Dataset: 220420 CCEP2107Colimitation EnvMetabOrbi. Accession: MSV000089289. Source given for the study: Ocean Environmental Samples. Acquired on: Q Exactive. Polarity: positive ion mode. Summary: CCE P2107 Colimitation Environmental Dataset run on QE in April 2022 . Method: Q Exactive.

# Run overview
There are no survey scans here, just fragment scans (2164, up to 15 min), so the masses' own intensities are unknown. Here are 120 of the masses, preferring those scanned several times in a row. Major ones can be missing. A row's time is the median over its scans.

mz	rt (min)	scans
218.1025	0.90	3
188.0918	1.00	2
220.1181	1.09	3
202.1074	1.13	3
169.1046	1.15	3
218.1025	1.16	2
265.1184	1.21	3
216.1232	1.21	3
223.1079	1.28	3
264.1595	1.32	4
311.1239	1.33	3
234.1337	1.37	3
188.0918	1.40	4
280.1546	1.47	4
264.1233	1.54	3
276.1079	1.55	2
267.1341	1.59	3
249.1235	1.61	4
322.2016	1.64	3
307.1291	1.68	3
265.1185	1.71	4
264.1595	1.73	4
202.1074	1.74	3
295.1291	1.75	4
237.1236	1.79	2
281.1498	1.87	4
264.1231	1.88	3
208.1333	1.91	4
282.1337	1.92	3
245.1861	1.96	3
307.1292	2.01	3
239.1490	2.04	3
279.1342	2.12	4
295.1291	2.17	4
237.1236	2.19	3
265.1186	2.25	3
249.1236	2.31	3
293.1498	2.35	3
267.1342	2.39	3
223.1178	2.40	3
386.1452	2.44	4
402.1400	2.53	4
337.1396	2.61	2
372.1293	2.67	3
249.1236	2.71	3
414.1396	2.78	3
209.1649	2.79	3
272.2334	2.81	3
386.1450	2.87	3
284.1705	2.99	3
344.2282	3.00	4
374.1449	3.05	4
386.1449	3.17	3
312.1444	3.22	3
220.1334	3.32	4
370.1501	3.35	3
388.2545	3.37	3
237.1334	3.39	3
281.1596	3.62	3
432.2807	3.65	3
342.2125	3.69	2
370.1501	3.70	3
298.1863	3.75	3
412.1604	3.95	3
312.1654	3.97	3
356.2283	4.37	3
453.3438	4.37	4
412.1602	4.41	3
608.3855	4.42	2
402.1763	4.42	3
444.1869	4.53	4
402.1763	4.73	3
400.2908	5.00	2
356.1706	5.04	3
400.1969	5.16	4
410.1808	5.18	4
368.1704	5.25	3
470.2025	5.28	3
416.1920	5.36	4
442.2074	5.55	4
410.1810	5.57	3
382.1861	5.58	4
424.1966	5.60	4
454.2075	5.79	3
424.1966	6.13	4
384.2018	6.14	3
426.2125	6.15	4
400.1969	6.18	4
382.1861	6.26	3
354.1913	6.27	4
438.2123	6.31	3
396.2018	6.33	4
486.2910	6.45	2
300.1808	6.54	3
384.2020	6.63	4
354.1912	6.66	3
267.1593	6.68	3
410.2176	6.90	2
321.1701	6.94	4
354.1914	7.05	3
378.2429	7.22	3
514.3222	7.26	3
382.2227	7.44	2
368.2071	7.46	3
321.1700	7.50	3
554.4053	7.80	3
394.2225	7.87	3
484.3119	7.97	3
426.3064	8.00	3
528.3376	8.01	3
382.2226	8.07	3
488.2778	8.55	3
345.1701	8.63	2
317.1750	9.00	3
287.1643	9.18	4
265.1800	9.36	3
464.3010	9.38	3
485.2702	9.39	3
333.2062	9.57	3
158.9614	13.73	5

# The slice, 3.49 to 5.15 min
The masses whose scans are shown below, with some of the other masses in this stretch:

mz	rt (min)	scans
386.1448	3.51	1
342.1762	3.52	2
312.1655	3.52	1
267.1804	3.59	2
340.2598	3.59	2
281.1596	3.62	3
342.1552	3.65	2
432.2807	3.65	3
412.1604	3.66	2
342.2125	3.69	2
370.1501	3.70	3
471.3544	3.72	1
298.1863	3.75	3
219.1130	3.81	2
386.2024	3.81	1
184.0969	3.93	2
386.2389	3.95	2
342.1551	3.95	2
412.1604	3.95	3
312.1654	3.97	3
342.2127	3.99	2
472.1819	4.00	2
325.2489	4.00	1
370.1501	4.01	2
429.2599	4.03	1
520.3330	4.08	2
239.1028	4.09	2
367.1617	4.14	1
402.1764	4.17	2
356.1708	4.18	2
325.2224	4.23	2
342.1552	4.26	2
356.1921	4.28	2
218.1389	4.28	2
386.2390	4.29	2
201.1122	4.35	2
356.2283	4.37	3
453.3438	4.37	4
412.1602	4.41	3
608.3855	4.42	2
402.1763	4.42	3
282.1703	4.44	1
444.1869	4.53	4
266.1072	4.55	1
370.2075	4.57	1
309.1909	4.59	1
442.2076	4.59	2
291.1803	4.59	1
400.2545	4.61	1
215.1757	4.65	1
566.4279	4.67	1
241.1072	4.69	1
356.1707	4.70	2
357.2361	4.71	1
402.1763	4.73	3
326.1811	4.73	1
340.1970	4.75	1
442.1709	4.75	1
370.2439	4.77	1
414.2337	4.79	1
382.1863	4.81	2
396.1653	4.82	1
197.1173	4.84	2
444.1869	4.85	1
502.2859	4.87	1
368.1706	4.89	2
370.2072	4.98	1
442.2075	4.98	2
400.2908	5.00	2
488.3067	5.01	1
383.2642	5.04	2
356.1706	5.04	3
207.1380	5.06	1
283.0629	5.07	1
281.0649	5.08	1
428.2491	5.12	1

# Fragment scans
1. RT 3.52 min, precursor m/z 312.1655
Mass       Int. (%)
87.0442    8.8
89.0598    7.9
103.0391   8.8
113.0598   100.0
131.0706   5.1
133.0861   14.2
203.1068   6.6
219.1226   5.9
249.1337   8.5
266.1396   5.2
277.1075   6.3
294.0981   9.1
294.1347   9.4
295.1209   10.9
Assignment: Tentative composition C12H26NO8+.
Fragment ions:
- 87.0442 C4H7O2+
- 89.0598 C4H9O2+
- 103.0391 C4H7O3+
- 113.0598 C6H9O2+
- 131.0706 C6H11O3+
- 133.0861 C6H13O3+
- 219.1226 C10H19O5+
- 249.1337 C11H21O6+

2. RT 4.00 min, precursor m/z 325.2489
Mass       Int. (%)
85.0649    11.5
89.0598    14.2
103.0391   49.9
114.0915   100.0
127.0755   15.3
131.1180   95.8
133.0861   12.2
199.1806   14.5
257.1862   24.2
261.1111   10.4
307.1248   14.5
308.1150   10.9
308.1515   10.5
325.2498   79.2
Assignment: Tentative composition C18H33N2O3+.
Fragment ions:
- 85.0649 C5H9O+
- 103.0391 C4H7O3+
- 114.0915 C6H12NO+
- 127.0755 C7H11O2+
- 131.1180 C6H15N2O+
- 199.1806 C11H23N2O+
- 257.1862 C13H25N2O3+
- 325.2498 C18H33N2O3+ precursor

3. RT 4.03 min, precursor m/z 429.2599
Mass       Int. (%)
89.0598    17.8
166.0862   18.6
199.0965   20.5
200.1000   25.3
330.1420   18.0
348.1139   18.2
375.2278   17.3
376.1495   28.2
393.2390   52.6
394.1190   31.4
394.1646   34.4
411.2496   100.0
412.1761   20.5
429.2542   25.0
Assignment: C21H37N2O7+; most likely C21H36N2O7 as [M+H]+. No structure assigned.
Fragment ions:
- 89.0598 C4H9O2+
- 166.0862 C9H12NO2+
- 199.0965 C10H15O4+
- 330.1420 C14H22N2O7+•
- 375.2278 C21H31N2O4+
- 393.2390 C21H33N2O5+
- 411.2496 C21H35N2O6+

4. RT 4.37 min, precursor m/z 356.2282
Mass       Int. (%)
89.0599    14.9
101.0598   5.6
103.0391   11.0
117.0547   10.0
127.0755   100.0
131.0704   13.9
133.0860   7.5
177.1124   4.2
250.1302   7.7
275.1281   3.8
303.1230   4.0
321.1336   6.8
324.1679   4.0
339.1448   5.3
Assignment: C15H34NO8+; most likely C15H30O8 as [M+NH4]+. No structure assigned.
Fragment ions:
- 89.0599 C4H9O2+
- 101.0598 C5H9O2+
- 103.0391 C4H7O3+
- 117.0547 C5H9O3+
- 127.0755 C7H11O2+
- 131.0704 C6H11O3+
- 133.0860 C6H13O3+
- 177.1124 C8H17O4+

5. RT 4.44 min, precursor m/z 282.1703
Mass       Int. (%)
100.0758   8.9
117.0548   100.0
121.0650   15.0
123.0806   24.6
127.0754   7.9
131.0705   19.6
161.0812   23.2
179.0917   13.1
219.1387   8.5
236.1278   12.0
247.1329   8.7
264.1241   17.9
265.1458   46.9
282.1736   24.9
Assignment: Ion formula C15H24NO4+; adduct and structure open. A better scan would help confirm this.
Fragment ions:
- 100.0758 C5H10NO+
- 117.0548 C5H9O3+
- 121.0650 C8H9O+
- 123.0806 C8H11O+
- 127.0754 C7H11O2+
- 131.0705 C6H11O3+
- 161.0812 C7H13O4+
- 219.1387 C14H19O2+
- 236.1278 C13H18NO3+
- 247.1329 C15H19O3+
- 282.1736 C15H24NO4+ precursor

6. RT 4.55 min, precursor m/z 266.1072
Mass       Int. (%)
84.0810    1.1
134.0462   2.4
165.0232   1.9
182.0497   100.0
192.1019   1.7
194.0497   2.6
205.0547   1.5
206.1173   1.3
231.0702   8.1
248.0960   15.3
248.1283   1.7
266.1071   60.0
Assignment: [M+H]+ of C11H15N5OS, probably CSc1nc(NCC=C(C)CO)c2[nH]cnc2n1. Class: Imidazopyrimidines.
Fragment ions:
- 182.0497 C6H8N5S+ from *Nc1nc(SC)nc2nc[nH]c12
- 231.0702 C11H11N4S+
- 248.0960 C11H14N5S+
- 266.1071 C11H16N5OS+ precursor
Ranked candidates for C11H15N5OS [M+H]+:
- 80% CSc1nc(NCC=C(C)CO)c2[nH]cnc2n1
- 20% not listed

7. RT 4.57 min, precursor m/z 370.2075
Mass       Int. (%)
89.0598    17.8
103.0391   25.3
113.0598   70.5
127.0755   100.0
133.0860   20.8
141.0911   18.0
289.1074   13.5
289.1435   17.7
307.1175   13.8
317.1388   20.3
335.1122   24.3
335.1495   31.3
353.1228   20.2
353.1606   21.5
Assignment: Tentative composition C15H32NO9+.
Fragment ions:
- 89.0598 C4H9O2+
- 103.0391 C4H7O3+
- 113.0598 C6H9O2+
- 127.0755 C7H11O2+
- 133.0860 C6H13O3+
- 141.0911 C8H13O2+

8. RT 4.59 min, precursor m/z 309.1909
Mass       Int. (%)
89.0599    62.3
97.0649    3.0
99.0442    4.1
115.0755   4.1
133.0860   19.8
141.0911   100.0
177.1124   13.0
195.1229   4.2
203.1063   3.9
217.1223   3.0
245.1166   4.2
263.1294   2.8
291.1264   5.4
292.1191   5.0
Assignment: C14H29O7+; most likely C14H28O7 as [M+H]+. No structure assigned.
Fragment ions:
- 89.0599 C4H9O2+
- 99.0442 C5H7O2+
- 115.0755 C6H11O2+
- 133.0860 C6H13O3+
- 141.0911 C8H13O2+
- 177.1124 C8H17O4+
- 195.1229 C8H19O5+

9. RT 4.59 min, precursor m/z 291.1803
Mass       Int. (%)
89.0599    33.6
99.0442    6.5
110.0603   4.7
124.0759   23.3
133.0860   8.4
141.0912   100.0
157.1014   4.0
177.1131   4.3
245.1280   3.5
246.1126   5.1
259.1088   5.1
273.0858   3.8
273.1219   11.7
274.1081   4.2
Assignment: C14H27O6+; most likely C14H26O6 as [M+H]+. No structure assigned.
Fragment ions:
- 89.0599 C4H9O2+
- 99.0442 C5H7O2+
- 133.0860 C6H13O3+
- 141.0912 C8H13O2+
- 157.1014 C12H13+
- 177.1131 C8H17O4+

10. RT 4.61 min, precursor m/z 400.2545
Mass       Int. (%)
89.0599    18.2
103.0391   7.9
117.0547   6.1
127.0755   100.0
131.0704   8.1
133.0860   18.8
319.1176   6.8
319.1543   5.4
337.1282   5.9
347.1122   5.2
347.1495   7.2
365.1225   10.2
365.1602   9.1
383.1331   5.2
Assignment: C17H38NO9+; most likely C17H34O9 as [M+NH4]+. No structure assigned.
Fragment ions:
- 89.0599 C4H9O2+
- 103.0391 C4H7O3+
- 117.0547 C5H9O3+
- 127.0755 C7H11O2+
- 131.0704 C6H11O3+
- 133.0860 C6H13O3+

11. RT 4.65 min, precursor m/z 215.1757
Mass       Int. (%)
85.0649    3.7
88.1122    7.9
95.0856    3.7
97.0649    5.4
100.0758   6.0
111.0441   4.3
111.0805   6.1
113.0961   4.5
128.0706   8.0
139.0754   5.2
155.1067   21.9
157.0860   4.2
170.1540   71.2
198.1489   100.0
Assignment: Tentatively N'-pentylhexanediamide, CCCCCNC(=O)CCCCC(N)=O (C11H22N2O2, [M+H]+). Class: Fatty Acyls.
Fragment ions:
- 88.1122 C5H14N+
- 97.0649 C6H9O+
- 100.0758 C5H10NO+
- 111.0441 C6H7O2+
- 111.0805 C7H11O+
- 113.0961 C7H13O+
- 128.0706 C6H10NO2+
- 155.1067 C9H15O2+
- 170.1540 C10H20NO+
- 198.1489 C11H20NO2+
Ranked candidates for C11H22N2O2 [M+H]+:
- 53% N'-pentylhexanediamide, CCCCCNC(=O)CCCCC(N)=O
- 9% N'-(3-methylbutyl)hexanediamide, CC(C)CCNC(=O)CCCCC(N)=O
- 38% not listed

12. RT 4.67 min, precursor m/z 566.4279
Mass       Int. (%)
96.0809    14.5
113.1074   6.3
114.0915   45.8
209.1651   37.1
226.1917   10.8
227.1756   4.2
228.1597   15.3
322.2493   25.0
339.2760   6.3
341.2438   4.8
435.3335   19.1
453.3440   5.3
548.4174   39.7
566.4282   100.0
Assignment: Tentatively O=C1CCCCCNC(=O)CCCCCNC(=O)CCCCCNC(=O)CCCCCNC(=O)CCCCCN1 (C30H55N5O5, [M+H]+).
Fragment ions:
- 96.0809 C6H10N+
- 113.1074 C6H13N2+
- 114.0915 C6H12NO+
- 209.1651 C12H21N2O+
- 226.1917 C12H24N3O+
- 227.1756 C12H23N2O2+
- 228.1597 C12H22NO3+
- 322.2493 C18H32N3O2+
- 339.2760 C18H35N4O2+
- 341.2438 C18H33N2O4+
- 435.3335 C24H43N4O3+
- 453.3440 C24H45N4O4+
- 548.4174 C30H54N5O4+
- 566.4282 C30H56N5O5+ precursor
Ranked candidates for C30H55N5O5 [M+H]+:
- 58% O=C1CCCCCNC(=O)CCCCCNC(=O)CCCCCNC(=O)CCCCCNC(=O)CCCCCN1
- 42% not listed

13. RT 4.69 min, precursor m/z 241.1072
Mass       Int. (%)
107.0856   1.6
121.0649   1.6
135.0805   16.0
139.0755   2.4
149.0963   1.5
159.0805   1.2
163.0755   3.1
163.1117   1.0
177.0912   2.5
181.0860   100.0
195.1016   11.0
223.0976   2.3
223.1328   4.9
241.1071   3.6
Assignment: C12H17O5+; most likely C12H16O5 as [M+H]+. No structure assigned.
Fragment ions:
- 135.0805 C9H11O+
- 181.0860 C10H13O3+
- 195.1016 C11H15O3+
- 241.1071 C12H17O5+ precursor

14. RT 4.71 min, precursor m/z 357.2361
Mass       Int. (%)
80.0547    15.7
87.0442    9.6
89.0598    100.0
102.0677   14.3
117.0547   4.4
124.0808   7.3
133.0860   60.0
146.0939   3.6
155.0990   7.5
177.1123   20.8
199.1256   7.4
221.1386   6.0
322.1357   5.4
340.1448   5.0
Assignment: Fragments with one fitting formula: 133.0860 C6H13O3+, 89.0598 C4H9O2+, 87.0442 C4H7O2+. Commonly read as 133.0860 (polyethylene glycol unit), 89.0598 (polyethylene glycol unit), though other structures fit. No formula scored well. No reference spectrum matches.

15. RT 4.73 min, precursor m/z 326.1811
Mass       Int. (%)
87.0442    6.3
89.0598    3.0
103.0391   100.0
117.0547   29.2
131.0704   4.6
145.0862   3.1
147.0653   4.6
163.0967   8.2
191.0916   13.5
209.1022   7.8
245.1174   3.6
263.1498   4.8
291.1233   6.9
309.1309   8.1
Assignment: C13H28NO8+; most likely C13H24O8 as [M+NH4]+. No structure assigned. Class: Carboxylic acids and derivatives.
Fragment ions:
- 87.0442 C4H7O2+
- 103.0391 C4H7O3+
- 117.0547 C5H9O3+
- 131.0704 C6H11O3+
- 147.0653 C6H11O4+
- 163.0967 C7H15O4+
- 191.0916 C8H15O5+
- 209.1022 C8H17O6+
- 263.1498 C12H23O6+

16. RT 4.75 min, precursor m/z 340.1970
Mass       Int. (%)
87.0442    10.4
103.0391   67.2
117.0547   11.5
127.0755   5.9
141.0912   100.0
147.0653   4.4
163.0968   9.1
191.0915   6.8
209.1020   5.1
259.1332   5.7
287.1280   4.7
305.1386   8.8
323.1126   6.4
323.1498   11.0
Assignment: C14H30NO8+; most likely C14H26O8 as [M+NH4]+. No structure assigned.
Fragment ions:
- 87.0442 C4H7O2+
- 103.0391 C4H7O3+
- 117.0547 C5H9O3+
- 127.0755 C7H11O2+
- 141.0912 C8H13O2+
- 147.0653 C6H11O4+
- 163.0968 C7H15O4+
- 191.0915 C8H15O5+
- 209.1020 C8H17O6+

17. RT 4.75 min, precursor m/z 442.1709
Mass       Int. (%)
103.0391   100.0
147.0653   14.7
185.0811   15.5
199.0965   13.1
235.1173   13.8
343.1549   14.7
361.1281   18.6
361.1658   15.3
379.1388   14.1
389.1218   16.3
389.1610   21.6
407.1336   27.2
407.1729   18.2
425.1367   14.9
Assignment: C20H28NO10+; most likely C20H24O10 as [M+NH4]+. No structure assigned.
Fragment ions:
- 103.0391 C4H7O3+
- 147.0653 C6H11O4+
- 185.0811 C9H13O4+
- 199.0965 C10H15O4+
- 235.1173 C10H19O6+
- 361.1281 C19H21O7+
- 379.1388 C19H23O8+
- 407.1336 C20H23O9+

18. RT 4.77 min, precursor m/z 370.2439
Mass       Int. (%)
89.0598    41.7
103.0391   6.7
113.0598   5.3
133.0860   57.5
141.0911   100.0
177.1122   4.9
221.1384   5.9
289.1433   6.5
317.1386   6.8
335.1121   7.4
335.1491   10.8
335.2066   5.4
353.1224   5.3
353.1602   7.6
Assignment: C16H36NO8+; most likely C16H32O8 as [M+NH4]+. No structure assigned.
Fragment ions:
- 89.0598 C4H9O2+
- 103.0391 C4H7O3+
- 113.0598 C6H9O2+
- 133.0860 C6H13O3+
- 141.0911 C8H13O2+
- 177.1122 C8H17O4+
- 221.1384 C10H21O5+
- 335.2066 C16H31O7+

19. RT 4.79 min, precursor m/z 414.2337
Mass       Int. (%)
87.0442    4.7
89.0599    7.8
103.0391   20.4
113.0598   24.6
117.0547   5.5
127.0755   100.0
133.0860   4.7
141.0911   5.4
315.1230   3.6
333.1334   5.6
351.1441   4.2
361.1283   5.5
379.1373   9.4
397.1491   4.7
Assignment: Tentative composition C17H36NO10+.
Fragment ions:
- 87.0442 C4H7O2+
- 89.0599 C4H9O2+
- 103.0391 C4H7O3+
- 113.0598 C6H9O2+
- 117.0547 C5H9O3+
- 127.0755 C7H11O2+
- 133.0860 C6H13O3+
- 141.0911 C8H13O2+

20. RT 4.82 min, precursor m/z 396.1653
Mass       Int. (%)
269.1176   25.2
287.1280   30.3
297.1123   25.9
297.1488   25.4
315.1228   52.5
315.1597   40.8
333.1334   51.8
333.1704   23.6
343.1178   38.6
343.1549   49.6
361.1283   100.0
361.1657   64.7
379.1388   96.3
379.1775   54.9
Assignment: C19H26NO8+; most likely C19H22O8 as [M+NH4]+. No structure assigned.
Fragment ions:
- 269.1176 C17H17O3+
- 287.1280 C17H19O4+
- 297.1123 C18H17O4+
- 315.1228 C18H19O5+
- 333.1334 C18H21O6+
- 343.1178 C19H19O6+
- 361.1283 C19H21O7+
- 379.1388 C19H23O8+

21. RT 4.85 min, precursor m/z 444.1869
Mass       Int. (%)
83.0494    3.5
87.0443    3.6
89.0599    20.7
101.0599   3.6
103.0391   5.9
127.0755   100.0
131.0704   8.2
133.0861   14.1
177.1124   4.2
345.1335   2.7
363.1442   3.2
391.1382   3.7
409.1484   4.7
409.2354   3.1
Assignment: C20H30NO10+; most likely C20H26O10 as [M+NH4]+. No structure assigned. A better scan would help confirm this.
Fragment ions:
- 89.0599 C4H9O2+
- 103.0391 C4H7O3+
- 127.0755 C7H11O2+
- 131.0704 C6H11O3+
- 133.0861 C6H13O3+
- 177.1124 C8H17O4+

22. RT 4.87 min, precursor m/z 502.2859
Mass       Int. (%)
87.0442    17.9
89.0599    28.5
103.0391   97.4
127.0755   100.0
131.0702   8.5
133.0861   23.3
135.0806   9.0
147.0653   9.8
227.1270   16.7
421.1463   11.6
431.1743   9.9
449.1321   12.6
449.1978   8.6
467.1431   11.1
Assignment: C21H44NO12+; most likely C21H40O12 as [M+NH4]+. No structure assigned.
Fragment ions:
- 87.0442 C4H7O2+
- 89.0599 C4H9O2+
- 103.0391 C4H7O3+
- 127.0755 C7H11O2+
- 131.0702 C6H11O3+
- 133.0861 C6H13O3+
- 135.0806 C9H11O+
- 147.0653 C6H11O4+

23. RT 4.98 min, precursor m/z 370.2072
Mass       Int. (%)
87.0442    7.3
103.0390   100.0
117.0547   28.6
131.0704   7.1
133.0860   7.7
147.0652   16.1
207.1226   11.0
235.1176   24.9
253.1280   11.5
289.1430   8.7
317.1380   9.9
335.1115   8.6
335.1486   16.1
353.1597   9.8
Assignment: C15H32NO9+; most likely C15H28O9 as [M+NH4]+. No structure assigned. Class: Carboxylic acids and derivatives.
Fragment ions:
- 87.0442 C4H7O2+
- 103.0390 C4H7O3+
- 117.0547 C5H9O3+
- 131.0704 C6H11O3+
- 133.0860 C6H13O3+
- 147.0652 C6H11O4+
- 207.1226 C9H19O5+
- 235.1176 C10H19O6+
- 253.1280 C10H21O7+

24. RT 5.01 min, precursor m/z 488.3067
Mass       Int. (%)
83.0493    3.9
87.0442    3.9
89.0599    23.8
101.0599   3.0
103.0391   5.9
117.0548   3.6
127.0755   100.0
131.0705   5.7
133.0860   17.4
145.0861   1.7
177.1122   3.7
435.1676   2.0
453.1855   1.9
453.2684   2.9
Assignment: C21H46NO11+; most likely C21H42O11 as [M+NH4]+. No structure assigned.
Fragment ions:
- 89.0599 C4H9O2+
- 103.0391 C4H7O3+
- 127.0755 C7H11O2+
- 131.0705 C6H11O3+
- 133.0860 C6H13O3+

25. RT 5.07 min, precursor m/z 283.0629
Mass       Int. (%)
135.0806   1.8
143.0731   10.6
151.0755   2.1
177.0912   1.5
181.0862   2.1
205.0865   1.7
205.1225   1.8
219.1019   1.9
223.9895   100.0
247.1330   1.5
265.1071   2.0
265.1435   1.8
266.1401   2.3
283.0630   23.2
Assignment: Tentative composition C13H18BrN2+. What was isolated is the M+2 isotope of that ion.

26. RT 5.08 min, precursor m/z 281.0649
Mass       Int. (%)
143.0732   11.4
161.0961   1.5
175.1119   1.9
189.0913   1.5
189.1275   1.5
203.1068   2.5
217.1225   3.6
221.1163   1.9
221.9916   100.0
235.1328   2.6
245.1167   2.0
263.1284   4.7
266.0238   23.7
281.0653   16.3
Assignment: Ion formula C13H18BrN2+; adduct and structure open.
Fragment ions:
- 143.0732 C10H9N+•
- 221.9916 C10H9BrN+
- 281.0653 C13H18BrN2+ precursor
Ranked candidates for C13H18BrN2 [M]+:
- 7% 2-(5-bromo-1H-indol-3-yl)ethyl-trimethylazanium, C[N+](C)(C)CCc1c[nH]c2ccc(Br)cc12
- 6% C[N+](C)(C)CCc1c[nH]c2cc(Br)ccc12 (in silico)
- 87% not listed

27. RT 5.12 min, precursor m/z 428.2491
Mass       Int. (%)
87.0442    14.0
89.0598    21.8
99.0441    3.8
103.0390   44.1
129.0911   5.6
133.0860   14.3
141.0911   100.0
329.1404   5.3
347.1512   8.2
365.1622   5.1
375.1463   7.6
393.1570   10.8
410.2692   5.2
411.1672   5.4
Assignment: C18H38NO10+; most likely C18H34O10 as [M+NH4]+. No structure assigned.
Fragment ions:
- 87.0442 C4H7O2+
- 89.0598 C4H9O2+
- 103.0390 C4H7O3+
- 129.0911 C7H13O2+
- 133.0860 C6H13O3+
- 141.0911 C8H13O2+

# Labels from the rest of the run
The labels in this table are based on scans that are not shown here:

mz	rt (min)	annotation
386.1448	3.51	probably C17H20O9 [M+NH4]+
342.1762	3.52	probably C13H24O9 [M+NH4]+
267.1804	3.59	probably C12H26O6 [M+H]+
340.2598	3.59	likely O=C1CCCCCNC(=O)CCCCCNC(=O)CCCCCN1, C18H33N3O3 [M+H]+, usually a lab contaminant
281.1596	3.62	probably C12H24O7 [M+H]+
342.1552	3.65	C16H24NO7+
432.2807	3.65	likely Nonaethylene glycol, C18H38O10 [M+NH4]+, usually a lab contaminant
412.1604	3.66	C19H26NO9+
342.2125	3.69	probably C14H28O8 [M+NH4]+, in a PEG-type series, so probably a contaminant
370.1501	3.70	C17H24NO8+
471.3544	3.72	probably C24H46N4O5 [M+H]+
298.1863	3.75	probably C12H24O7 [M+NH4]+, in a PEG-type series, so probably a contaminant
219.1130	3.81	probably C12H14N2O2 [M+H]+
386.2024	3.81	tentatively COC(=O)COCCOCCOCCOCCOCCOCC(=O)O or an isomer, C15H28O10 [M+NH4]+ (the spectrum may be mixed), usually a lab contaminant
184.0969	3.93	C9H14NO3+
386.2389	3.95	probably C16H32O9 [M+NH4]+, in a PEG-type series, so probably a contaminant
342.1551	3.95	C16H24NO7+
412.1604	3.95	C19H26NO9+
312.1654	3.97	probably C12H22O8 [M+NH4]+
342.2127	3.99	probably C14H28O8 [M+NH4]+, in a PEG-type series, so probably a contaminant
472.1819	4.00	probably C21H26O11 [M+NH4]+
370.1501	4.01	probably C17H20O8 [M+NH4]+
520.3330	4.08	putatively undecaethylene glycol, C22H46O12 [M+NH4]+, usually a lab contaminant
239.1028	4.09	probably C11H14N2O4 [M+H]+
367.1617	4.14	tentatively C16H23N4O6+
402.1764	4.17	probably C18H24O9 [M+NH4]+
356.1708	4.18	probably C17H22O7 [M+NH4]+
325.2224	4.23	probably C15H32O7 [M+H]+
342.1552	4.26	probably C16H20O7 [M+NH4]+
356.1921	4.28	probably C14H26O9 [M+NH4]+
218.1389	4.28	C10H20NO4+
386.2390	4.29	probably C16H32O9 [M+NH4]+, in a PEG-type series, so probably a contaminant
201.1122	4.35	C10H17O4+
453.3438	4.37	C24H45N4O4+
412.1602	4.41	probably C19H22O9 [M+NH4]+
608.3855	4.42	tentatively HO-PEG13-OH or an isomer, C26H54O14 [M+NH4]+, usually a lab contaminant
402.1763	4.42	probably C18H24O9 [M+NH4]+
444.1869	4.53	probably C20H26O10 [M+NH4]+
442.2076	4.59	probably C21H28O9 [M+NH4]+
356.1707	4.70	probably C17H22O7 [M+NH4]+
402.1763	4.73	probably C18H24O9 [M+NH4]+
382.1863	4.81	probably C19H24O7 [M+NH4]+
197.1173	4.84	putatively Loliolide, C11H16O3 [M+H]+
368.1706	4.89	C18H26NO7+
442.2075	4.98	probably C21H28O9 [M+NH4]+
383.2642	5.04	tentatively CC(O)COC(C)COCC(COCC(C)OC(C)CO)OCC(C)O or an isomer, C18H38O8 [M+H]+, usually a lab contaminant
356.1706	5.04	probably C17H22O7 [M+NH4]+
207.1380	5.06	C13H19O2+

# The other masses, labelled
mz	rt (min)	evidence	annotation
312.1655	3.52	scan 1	tentatively C12H26NO8+
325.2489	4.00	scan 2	tentatively C18H33N2O3+
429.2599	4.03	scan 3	probably C21H36N2O7 [M+H]+
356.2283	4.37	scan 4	probably C15H30O8 [M+NH4]+, in a PEG-type series, so probably a contaminant
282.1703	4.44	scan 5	probably C15H24NO4+
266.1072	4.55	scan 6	likely CSc1nc(NCC=C(C)CO)c2[nH]cnc2n1, C11H15N5OS [M+H]+
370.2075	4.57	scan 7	tentatively C15H32NO9+
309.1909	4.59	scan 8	probably C14H28O7 [M+H]+
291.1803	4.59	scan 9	probably C14H26O6 [M+H]+
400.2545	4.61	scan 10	probably C17H34O9 [M+NH4]+, in a PEG-type series, so probably a contaminant
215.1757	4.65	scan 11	tentatively N'-pentylhexanediamide, C11H22N2O2 [M+H]+
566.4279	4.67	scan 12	tentatively O=C1CCCCCNC(=O)CCCCCNC(=O)CCCCCNC(=O)CCCCCNC(=O)CCCCCN1, C30H55N5O5 [M+H]+, usually a lab contaminant
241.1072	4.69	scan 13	probably C12H16O5 [M+H]+
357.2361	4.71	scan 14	unassigned
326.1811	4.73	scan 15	probably C13H24O8 [M+NH4]+
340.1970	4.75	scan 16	probably C14H26O8 [M+NH4]+
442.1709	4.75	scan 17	probably C20H24O10 [M+NH4]+
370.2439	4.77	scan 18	probably C16H32O8 [M+NH4]+, in a PEG-type series, so probably a contaminant
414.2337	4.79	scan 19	tentatively C17H36NO10+
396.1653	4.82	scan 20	probably C19H22O8 [M+NH4]+
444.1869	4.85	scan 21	probably C20H26O10 [M+NH4]+
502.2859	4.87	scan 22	probably C21H40O12 [M+NH4]+
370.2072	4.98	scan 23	probably C15H28O9 [M+NH4]+
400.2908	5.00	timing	probably [M+NH4]+ of the molecule that gives 383.2642 (tentatively CC(O)COC(C)COCC(COCC(C)OC(C)CO)OCC(C)O or an isomer), usually a lab contaminant
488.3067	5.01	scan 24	probably C21H42O11 [M+NH4]+, in a PEG-type series, so probably a contaminant
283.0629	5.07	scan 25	perhaps an isotope peak of C13H18BrN2+
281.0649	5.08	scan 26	C13H18BrN2+
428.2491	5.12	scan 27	probably C18H34O10 [M+NH4]+, in a PEG-type series, so probably a contaminant

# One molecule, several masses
- At 5.04 min, 2 masses probably come from one molecule, tentatively CC(O)COC(C)COCC(COCC(C)OC(C)CO)OCC(C)O or an isomer (C18H38O8), usually a lab contaminant: 383.2642 [M+H]+ and 400.2908 [M+NH4]+.